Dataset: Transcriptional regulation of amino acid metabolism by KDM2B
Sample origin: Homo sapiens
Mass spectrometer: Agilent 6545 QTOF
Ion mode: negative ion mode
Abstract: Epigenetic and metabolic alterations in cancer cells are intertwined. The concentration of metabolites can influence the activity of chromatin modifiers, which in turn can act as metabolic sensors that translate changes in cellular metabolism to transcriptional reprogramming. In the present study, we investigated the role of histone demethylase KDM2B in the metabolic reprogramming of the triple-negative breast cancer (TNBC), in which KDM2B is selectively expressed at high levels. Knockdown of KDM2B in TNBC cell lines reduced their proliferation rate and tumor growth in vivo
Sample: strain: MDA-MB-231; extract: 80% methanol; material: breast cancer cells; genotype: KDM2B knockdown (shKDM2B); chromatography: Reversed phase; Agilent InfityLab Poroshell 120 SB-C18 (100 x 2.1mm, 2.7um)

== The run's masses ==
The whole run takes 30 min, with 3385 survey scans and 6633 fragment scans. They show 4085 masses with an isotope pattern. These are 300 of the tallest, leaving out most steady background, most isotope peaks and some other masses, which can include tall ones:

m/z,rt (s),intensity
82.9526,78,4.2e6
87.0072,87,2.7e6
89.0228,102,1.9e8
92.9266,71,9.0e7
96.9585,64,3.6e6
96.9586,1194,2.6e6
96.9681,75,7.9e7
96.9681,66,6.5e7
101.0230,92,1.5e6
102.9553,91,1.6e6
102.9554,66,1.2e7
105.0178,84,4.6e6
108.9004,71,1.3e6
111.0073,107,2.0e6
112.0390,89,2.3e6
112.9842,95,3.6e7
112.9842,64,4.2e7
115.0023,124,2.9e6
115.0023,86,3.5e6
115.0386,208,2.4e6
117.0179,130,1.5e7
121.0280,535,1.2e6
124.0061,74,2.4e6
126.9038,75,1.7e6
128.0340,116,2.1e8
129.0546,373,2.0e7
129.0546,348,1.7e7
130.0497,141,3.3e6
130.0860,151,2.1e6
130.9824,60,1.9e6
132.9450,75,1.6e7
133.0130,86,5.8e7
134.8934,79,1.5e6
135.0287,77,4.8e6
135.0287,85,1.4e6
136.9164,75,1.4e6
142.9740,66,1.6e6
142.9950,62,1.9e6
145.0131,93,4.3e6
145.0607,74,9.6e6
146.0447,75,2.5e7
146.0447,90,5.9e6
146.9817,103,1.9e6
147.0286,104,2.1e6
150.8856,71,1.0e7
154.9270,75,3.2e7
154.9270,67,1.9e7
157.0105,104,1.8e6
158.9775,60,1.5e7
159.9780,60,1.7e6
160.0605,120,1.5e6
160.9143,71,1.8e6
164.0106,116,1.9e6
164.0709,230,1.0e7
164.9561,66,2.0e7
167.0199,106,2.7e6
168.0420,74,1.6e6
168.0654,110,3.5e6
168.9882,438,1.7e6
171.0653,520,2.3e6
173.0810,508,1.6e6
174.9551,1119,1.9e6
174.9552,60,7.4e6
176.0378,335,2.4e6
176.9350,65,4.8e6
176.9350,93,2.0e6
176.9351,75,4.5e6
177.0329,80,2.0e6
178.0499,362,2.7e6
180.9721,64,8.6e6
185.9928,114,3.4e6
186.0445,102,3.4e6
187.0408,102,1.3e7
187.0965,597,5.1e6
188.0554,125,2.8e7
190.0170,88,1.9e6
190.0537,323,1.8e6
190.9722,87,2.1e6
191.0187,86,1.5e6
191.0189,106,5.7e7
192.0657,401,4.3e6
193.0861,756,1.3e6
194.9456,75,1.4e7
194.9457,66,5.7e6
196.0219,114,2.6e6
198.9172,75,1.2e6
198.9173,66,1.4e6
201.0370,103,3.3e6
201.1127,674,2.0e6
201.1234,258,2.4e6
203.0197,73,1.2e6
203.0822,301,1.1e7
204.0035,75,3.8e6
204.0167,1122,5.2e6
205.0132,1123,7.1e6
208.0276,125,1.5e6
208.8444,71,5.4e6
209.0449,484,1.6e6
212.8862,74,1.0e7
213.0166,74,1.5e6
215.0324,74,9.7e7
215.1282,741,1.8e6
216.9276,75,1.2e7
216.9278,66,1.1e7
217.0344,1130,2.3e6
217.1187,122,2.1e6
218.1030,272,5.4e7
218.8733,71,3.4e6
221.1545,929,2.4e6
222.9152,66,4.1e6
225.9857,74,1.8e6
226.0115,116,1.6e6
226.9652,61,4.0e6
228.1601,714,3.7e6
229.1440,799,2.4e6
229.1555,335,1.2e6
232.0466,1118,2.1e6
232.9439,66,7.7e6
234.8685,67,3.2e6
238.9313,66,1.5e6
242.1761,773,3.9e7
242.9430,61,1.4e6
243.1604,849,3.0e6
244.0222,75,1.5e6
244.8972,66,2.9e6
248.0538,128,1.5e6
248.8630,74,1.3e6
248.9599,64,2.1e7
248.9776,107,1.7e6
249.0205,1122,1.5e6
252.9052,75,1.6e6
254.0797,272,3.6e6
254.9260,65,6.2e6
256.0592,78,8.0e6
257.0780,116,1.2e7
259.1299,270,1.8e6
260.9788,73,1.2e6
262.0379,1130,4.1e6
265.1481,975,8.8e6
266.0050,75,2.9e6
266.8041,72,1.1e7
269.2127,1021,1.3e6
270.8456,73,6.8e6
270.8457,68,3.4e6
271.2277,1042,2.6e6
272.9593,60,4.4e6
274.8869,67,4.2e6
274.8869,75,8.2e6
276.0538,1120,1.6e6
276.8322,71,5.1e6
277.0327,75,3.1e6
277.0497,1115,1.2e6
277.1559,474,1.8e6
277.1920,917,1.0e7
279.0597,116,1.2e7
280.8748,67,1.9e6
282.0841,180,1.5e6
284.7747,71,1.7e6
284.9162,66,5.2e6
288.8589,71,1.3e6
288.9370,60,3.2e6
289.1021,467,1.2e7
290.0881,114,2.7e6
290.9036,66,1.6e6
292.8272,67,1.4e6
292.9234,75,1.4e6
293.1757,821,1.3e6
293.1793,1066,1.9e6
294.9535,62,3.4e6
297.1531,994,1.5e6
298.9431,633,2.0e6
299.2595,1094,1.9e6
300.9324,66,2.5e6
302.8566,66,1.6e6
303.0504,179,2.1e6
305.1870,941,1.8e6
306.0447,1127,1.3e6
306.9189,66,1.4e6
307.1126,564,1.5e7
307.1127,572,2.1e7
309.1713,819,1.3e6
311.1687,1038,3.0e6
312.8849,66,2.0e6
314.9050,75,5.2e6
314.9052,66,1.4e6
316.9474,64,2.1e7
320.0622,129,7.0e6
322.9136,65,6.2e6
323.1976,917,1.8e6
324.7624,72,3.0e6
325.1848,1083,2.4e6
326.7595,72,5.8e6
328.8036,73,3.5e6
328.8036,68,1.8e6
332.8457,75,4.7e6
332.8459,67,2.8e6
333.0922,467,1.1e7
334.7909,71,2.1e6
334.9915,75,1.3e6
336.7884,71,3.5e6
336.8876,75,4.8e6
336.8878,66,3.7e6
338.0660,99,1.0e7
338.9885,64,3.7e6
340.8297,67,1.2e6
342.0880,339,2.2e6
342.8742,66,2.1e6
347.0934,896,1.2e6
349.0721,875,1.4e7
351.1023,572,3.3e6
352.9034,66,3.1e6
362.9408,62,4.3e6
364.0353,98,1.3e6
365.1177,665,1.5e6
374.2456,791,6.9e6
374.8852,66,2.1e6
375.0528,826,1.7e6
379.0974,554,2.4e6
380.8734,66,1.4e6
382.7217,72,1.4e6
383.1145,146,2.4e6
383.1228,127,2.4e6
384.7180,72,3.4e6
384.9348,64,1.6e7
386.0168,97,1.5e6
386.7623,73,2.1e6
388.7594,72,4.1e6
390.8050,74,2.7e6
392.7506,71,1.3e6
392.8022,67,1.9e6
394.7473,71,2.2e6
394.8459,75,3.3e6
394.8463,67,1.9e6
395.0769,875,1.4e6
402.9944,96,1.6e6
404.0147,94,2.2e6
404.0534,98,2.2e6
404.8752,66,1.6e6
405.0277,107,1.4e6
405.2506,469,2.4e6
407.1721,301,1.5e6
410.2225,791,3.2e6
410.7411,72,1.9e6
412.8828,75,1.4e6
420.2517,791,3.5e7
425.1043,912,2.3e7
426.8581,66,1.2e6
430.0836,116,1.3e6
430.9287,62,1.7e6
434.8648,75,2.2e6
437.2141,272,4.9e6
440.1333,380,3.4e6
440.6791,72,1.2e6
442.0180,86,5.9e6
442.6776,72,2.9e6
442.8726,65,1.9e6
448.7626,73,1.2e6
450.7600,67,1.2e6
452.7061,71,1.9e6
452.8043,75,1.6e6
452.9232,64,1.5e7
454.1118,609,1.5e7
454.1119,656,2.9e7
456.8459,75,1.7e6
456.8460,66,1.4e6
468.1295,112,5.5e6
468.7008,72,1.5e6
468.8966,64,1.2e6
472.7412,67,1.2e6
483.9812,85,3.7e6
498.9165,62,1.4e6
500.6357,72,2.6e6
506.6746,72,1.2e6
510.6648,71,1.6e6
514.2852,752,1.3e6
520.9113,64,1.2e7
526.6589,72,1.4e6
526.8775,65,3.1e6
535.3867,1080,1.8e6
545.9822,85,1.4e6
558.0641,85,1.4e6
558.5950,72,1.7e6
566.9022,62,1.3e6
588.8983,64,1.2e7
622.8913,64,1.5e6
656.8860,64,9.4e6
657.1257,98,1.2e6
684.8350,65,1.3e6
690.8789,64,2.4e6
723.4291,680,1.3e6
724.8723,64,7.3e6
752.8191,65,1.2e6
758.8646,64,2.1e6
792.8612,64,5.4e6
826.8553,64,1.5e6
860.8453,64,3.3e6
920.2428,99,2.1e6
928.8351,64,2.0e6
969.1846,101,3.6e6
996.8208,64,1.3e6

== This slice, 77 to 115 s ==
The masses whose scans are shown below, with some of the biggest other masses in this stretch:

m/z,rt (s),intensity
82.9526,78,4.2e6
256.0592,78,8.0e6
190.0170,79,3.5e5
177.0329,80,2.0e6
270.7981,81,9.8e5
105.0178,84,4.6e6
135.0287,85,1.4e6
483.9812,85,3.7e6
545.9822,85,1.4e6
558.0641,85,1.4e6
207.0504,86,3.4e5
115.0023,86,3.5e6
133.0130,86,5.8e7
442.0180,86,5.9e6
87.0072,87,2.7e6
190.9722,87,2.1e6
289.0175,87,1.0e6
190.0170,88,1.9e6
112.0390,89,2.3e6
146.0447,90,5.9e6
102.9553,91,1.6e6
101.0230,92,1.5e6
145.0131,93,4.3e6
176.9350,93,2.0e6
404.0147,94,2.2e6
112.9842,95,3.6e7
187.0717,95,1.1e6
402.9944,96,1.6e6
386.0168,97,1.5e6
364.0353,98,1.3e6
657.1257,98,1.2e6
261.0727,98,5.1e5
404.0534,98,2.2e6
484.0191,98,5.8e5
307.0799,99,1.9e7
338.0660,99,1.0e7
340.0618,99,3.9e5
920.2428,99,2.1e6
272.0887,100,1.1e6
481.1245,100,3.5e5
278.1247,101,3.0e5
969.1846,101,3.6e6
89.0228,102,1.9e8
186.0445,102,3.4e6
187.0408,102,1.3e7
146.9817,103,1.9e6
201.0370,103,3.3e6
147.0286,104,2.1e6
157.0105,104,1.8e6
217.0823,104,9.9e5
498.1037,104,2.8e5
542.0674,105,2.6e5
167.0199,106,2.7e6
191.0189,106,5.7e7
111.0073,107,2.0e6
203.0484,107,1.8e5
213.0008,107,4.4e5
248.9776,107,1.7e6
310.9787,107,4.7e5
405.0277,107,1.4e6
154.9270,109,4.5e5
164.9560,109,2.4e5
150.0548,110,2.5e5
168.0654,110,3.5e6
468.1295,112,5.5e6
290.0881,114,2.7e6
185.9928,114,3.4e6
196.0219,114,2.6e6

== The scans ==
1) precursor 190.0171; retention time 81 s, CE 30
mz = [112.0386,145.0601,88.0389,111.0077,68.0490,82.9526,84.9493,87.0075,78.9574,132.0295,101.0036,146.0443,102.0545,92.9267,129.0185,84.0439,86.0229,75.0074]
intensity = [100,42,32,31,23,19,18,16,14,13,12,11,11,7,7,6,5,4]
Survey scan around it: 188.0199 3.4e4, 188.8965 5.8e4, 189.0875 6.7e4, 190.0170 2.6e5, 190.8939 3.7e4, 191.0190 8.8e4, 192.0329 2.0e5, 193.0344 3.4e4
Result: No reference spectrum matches. No confident formula.

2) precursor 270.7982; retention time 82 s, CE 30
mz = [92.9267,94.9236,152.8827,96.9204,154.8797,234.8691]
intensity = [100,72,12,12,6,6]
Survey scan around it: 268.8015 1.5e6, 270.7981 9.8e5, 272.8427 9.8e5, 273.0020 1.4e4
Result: Reads as inorganic or metal-containing ion. Confidence 0.80.

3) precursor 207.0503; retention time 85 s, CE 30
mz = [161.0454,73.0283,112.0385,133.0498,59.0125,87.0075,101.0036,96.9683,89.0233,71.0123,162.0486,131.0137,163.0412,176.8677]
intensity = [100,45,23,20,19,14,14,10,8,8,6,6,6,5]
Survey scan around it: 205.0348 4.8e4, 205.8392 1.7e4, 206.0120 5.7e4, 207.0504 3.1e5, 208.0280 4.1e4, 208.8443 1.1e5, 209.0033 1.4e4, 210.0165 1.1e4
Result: Ion formula C7H11O7-; adduct and structure open.

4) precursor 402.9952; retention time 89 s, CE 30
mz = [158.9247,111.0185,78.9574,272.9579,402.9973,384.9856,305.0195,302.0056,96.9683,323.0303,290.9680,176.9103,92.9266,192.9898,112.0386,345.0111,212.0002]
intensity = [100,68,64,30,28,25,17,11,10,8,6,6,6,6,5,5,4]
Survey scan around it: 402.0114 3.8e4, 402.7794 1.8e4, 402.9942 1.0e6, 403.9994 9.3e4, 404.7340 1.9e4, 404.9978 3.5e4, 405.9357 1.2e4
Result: Ion formula C9H13N2O12P2-; adduct and structure open.

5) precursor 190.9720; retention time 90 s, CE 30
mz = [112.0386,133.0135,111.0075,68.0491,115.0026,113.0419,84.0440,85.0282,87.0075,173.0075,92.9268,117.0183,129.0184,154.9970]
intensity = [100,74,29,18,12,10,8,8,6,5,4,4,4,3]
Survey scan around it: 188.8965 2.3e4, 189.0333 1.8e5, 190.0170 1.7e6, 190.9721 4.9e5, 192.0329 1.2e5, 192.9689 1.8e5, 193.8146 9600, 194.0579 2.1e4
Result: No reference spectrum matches. No confident formula.

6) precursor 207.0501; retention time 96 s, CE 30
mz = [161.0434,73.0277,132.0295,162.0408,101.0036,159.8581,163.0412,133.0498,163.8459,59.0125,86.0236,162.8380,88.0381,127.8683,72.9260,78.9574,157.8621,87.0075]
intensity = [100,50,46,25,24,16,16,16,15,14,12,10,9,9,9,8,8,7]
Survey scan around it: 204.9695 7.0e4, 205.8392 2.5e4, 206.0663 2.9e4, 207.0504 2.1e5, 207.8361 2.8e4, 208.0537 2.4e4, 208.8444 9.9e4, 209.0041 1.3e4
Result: Ion formula C7H11O7-; adduct and structure open. This scan alone may not settle the call. Much of the strong signal is not assigned to this ion.

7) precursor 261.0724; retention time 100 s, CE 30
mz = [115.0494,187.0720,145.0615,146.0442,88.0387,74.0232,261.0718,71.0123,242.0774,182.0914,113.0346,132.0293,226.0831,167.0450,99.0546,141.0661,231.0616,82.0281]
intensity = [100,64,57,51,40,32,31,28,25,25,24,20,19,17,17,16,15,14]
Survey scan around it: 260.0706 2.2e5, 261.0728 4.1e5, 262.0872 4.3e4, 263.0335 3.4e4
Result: Tentative composition C9H13N2O7-. Another ion of the same compound would help confirm this. Confidence 0.68.
Assigned peaks:
  m/z 74.0232 C2H4NO2-
  m/z 88.0387 C3H6NO2-
  m/z 99.0546 C4H7N2O-
  m/z 113.0346 C4H5N2O2-
  m/z 132.0293 C4H6NO4-
  m/z 141.0661 C6H9N2O2-
  m/z 145.0615 C5H9N2O3-
  m/z 146.0442 C5H8NO4-
  m/z 167.0450 C7H7N2O3- (loss of C2H6O4)
  m/z 187.0720 C7H11N2O4- (loss of C2H2O3)
  m/z 261.0718 C9H13N2O7- precursor

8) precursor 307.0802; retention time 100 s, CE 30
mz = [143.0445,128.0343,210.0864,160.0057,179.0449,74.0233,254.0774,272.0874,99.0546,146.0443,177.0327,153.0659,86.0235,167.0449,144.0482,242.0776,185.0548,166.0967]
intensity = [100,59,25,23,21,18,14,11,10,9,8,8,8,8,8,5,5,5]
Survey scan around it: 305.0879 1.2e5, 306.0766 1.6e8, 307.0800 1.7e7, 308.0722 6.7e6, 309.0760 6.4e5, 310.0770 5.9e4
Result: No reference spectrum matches. No confident formula.

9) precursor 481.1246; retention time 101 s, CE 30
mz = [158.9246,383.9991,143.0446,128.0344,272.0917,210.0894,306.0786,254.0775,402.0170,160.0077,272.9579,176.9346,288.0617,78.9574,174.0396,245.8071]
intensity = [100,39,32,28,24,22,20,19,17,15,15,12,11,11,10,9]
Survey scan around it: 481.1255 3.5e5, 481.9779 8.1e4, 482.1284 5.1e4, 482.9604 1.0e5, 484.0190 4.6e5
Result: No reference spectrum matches. No confident formula.

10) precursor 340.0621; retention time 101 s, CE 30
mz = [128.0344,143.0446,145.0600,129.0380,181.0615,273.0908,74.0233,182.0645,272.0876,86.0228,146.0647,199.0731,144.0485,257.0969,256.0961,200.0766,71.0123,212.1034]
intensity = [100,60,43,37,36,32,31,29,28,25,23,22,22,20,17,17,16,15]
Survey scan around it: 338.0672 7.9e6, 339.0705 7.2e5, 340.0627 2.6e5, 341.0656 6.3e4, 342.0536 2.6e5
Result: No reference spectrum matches. No confident formula.

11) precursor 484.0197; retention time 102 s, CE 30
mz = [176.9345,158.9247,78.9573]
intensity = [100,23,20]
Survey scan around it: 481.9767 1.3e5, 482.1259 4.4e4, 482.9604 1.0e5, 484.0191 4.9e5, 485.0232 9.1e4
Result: Reads as inorganic or metal-containing ion. Confidence 0.80.

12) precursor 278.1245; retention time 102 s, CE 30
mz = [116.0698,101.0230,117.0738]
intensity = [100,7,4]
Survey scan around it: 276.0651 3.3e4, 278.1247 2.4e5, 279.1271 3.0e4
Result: Tentative composition C11H20NO7-. The call may need more than this one scan.

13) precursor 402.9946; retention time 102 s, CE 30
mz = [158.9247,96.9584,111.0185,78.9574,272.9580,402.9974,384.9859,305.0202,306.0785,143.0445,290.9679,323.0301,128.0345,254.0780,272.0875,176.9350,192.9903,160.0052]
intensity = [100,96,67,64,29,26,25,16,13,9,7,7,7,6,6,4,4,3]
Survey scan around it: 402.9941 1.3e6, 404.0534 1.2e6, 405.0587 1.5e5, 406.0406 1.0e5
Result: [M-H]- of C9H14N2O12P2, probably Uridine 5'-diphosphate, O=c1ccn(C2OC(COP(=O)(O)OP(=O)(O)O)C(O)C2O)c(=O)[nH]1. Much of the strong signal is not assigned to this ion.

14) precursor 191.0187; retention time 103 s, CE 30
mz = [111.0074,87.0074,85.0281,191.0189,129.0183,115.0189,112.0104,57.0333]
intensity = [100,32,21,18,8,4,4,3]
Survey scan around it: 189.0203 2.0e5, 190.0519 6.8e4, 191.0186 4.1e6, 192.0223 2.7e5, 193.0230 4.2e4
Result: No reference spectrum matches. No confident formula.

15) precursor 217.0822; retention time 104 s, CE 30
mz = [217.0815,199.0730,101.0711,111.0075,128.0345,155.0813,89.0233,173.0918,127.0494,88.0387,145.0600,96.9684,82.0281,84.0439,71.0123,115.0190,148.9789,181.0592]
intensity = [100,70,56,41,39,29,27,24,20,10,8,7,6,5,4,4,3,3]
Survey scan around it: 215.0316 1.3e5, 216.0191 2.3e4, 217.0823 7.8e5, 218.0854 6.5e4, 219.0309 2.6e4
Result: Ion formula C8H13N2O5-; adduct and structure open. Confidence 0.93. Class: Carboxylic acids and derivatives.
Assigned peaks:
  m/z 84.0439 C4H6NO-
  m/z 89.0233 C3H5O3-
  m/z 101.0711 C4H9N2O-
  m/z 111.0075 C5H3O3-
  m/z 127.0494 C5H7N2O2- (loss of C3H6O3)
  m/z 128.0345 C5H6NO3- (loss of C3H7NO2)
  m/z 145.0600 C5H9N2O3- (loss of C3H4O2)
  m/z 155.0813 C7H11N2O2- (loss of CH2O3)
  m/z 173.0918 C7H13N2O3- (loss of CO2)
  m/z 217.0815 C8H13N2O5- precursor

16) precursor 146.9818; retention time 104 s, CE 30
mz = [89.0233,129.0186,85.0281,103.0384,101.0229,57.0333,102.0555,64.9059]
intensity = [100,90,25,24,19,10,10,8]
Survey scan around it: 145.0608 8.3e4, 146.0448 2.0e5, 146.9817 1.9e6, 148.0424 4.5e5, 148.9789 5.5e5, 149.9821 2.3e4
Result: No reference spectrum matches. No confident formula.

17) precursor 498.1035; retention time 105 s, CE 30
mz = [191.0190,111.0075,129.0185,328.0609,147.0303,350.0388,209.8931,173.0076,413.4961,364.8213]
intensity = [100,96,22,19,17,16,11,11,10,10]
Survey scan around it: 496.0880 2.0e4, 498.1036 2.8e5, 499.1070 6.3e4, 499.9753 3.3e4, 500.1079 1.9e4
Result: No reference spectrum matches. No confident formula.

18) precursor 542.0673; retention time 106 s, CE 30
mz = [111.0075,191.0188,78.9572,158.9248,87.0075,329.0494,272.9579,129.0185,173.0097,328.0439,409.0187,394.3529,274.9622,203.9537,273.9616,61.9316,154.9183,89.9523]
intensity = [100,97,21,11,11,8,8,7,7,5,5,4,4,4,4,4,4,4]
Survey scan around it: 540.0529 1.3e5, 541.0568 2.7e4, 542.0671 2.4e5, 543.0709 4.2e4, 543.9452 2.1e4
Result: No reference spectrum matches. No confident formula.

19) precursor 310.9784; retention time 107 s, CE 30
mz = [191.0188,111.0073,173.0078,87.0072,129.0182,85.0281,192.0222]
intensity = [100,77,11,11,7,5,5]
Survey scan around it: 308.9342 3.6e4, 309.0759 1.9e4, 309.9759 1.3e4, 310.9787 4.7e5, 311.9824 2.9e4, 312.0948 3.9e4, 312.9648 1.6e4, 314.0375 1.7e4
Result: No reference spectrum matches. No confident formula.

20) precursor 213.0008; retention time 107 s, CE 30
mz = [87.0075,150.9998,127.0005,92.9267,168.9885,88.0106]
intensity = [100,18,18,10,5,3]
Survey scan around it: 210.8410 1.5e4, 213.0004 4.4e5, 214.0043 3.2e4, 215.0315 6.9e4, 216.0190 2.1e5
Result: C6H6NaO7-; most likely C6H8O7 as [M+Na-2H]-. No structure assigned. Another ion of the same compound would help confirm this. Confidence 0.75.
Assigned peaks:
  m/z 87.0075 C3H3O3-
  m/z 127.0005 C3H4NaO4- (loss of C3H2O3)
  m/z 150.9998 C5H4NaO4- (loss of CH2O3)

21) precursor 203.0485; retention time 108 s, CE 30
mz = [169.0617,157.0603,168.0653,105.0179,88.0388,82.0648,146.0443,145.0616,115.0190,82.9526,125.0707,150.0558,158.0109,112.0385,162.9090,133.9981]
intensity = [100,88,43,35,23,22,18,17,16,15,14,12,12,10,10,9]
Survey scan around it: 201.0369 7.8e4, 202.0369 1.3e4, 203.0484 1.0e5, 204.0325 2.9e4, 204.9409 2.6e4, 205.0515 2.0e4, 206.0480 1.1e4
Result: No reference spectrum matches. No confident formula.

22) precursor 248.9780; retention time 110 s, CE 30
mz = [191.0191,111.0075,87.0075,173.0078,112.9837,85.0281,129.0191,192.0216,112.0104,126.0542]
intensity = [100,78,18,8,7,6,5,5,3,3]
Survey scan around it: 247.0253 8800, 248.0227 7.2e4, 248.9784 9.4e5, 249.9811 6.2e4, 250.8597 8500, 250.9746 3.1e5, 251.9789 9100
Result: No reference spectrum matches. No confident formula.

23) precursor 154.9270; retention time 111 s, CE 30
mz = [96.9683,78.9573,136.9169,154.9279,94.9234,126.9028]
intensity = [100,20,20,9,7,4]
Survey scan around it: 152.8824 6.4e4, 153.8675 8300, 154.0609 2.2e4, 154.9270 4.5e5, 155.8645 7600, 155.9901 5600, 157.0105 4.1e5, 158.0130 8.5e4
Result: Reads as inorganic or metal-containing ion. Confidence 0.80.

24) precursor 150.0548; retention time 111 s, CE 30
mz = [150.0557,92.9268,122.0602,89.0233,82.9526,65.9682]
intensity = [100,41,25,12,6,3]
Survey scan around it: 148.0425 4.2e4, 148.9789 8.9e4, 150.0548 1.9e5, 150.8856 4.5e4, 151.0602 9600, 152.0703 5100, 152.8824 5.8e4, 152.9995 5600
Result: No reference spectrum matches. No confident formula.

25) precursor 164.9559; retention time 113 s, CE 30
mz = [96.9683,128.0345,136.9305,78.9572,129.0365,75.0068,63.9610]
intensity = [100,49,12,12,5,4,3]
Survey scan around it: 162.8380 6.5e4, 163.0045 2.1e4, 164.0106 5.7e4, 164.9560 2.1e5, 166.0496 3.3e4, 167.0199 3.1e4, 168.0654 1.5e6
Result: Reads as inorganic or metal-containing ion. Confidence 0.80.

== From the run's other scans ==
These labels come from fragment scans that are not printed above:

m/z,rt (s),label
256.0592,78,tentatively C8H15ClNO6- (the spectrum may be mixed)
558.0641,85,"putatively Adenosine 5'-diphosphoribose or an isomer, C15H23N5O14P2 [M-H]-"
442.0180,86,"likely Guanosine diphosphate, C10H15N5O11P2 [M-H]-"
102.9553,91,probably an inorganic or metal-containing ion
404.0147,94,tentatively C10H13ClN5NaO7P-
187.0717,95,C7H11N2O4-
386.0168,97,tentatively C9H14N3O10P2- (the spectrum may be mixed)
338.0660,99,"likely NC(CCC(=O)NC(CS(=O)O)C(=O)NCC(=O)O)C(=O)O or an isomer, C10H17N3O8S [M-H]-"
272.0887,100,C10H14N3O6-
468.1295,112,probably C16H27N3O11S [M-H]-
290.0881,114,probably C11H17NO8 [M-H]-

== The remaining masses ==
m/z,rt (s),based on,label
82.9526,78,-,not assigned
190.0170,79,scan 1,not assigned
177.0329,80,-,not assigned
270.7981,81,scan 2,probably an inorganic or metal-containing ion
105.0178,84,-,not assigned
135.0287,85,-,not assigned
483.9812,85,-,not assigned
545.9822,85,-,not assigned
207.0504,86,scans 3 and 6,probably C7H11O7-
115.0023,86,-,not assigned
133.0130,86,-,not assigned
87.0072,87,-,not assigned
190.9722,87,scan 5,not assigned
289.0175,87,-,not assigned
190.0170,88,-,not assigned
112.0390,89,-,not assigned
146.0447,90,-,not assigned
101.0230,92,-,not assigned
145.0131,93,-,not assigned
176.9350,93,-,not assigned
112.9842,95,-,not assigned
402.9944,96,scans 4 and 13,"likely Uridine 5'-diphosphate, C9H14N2O12P2 [M-H]- (the spectrum may be mixed)"
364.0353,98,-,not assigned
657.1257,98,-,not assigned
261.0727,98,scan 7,tentatively C9H13N2O7-
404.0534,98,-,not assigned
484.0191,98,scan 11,probably an inorganic or metal-containing ion
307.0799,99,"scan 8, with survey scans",probably an isotope peak of 306.0765
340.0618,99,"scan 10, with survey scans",probably an isotope peak of 338.0660
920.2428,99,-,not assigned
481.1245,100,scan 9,not assigned
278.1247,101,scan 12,tentatively C11H20NO7-
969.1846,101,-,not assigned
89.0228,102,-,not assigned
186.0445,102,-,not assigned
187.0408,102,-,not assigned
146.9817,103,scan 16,not assigned
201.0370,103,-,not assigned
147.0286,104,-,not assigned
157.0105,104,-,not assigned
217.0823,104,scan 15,C8H13N2O5-
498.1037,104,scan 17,not assigned
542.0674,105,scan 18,not assigned
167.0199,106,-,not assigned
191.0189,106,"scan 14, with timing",probably [M-H]- of the molecule that gives 213.0008 (C6H8O7)
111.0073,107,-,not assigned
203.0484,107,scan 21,not assigned
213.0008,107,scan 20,probably C6H8O7 [M+Na-2H]-
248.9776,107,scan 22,not assigned
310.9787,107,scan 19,not assigned
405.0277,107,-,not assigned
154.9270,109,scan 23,probably an inorganic or metal-containing ion
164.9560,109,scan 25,probably an inorganic or metal-containing ion
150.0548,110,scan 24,not assigned
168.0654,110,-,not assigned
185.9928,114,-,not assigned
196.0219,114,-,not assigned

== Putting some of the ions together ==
- At 107 s, 2 masses probably come from one molecule, C6H8O7: 213.0008 [M+Na-2H]- and 191.0189 [M-H]-.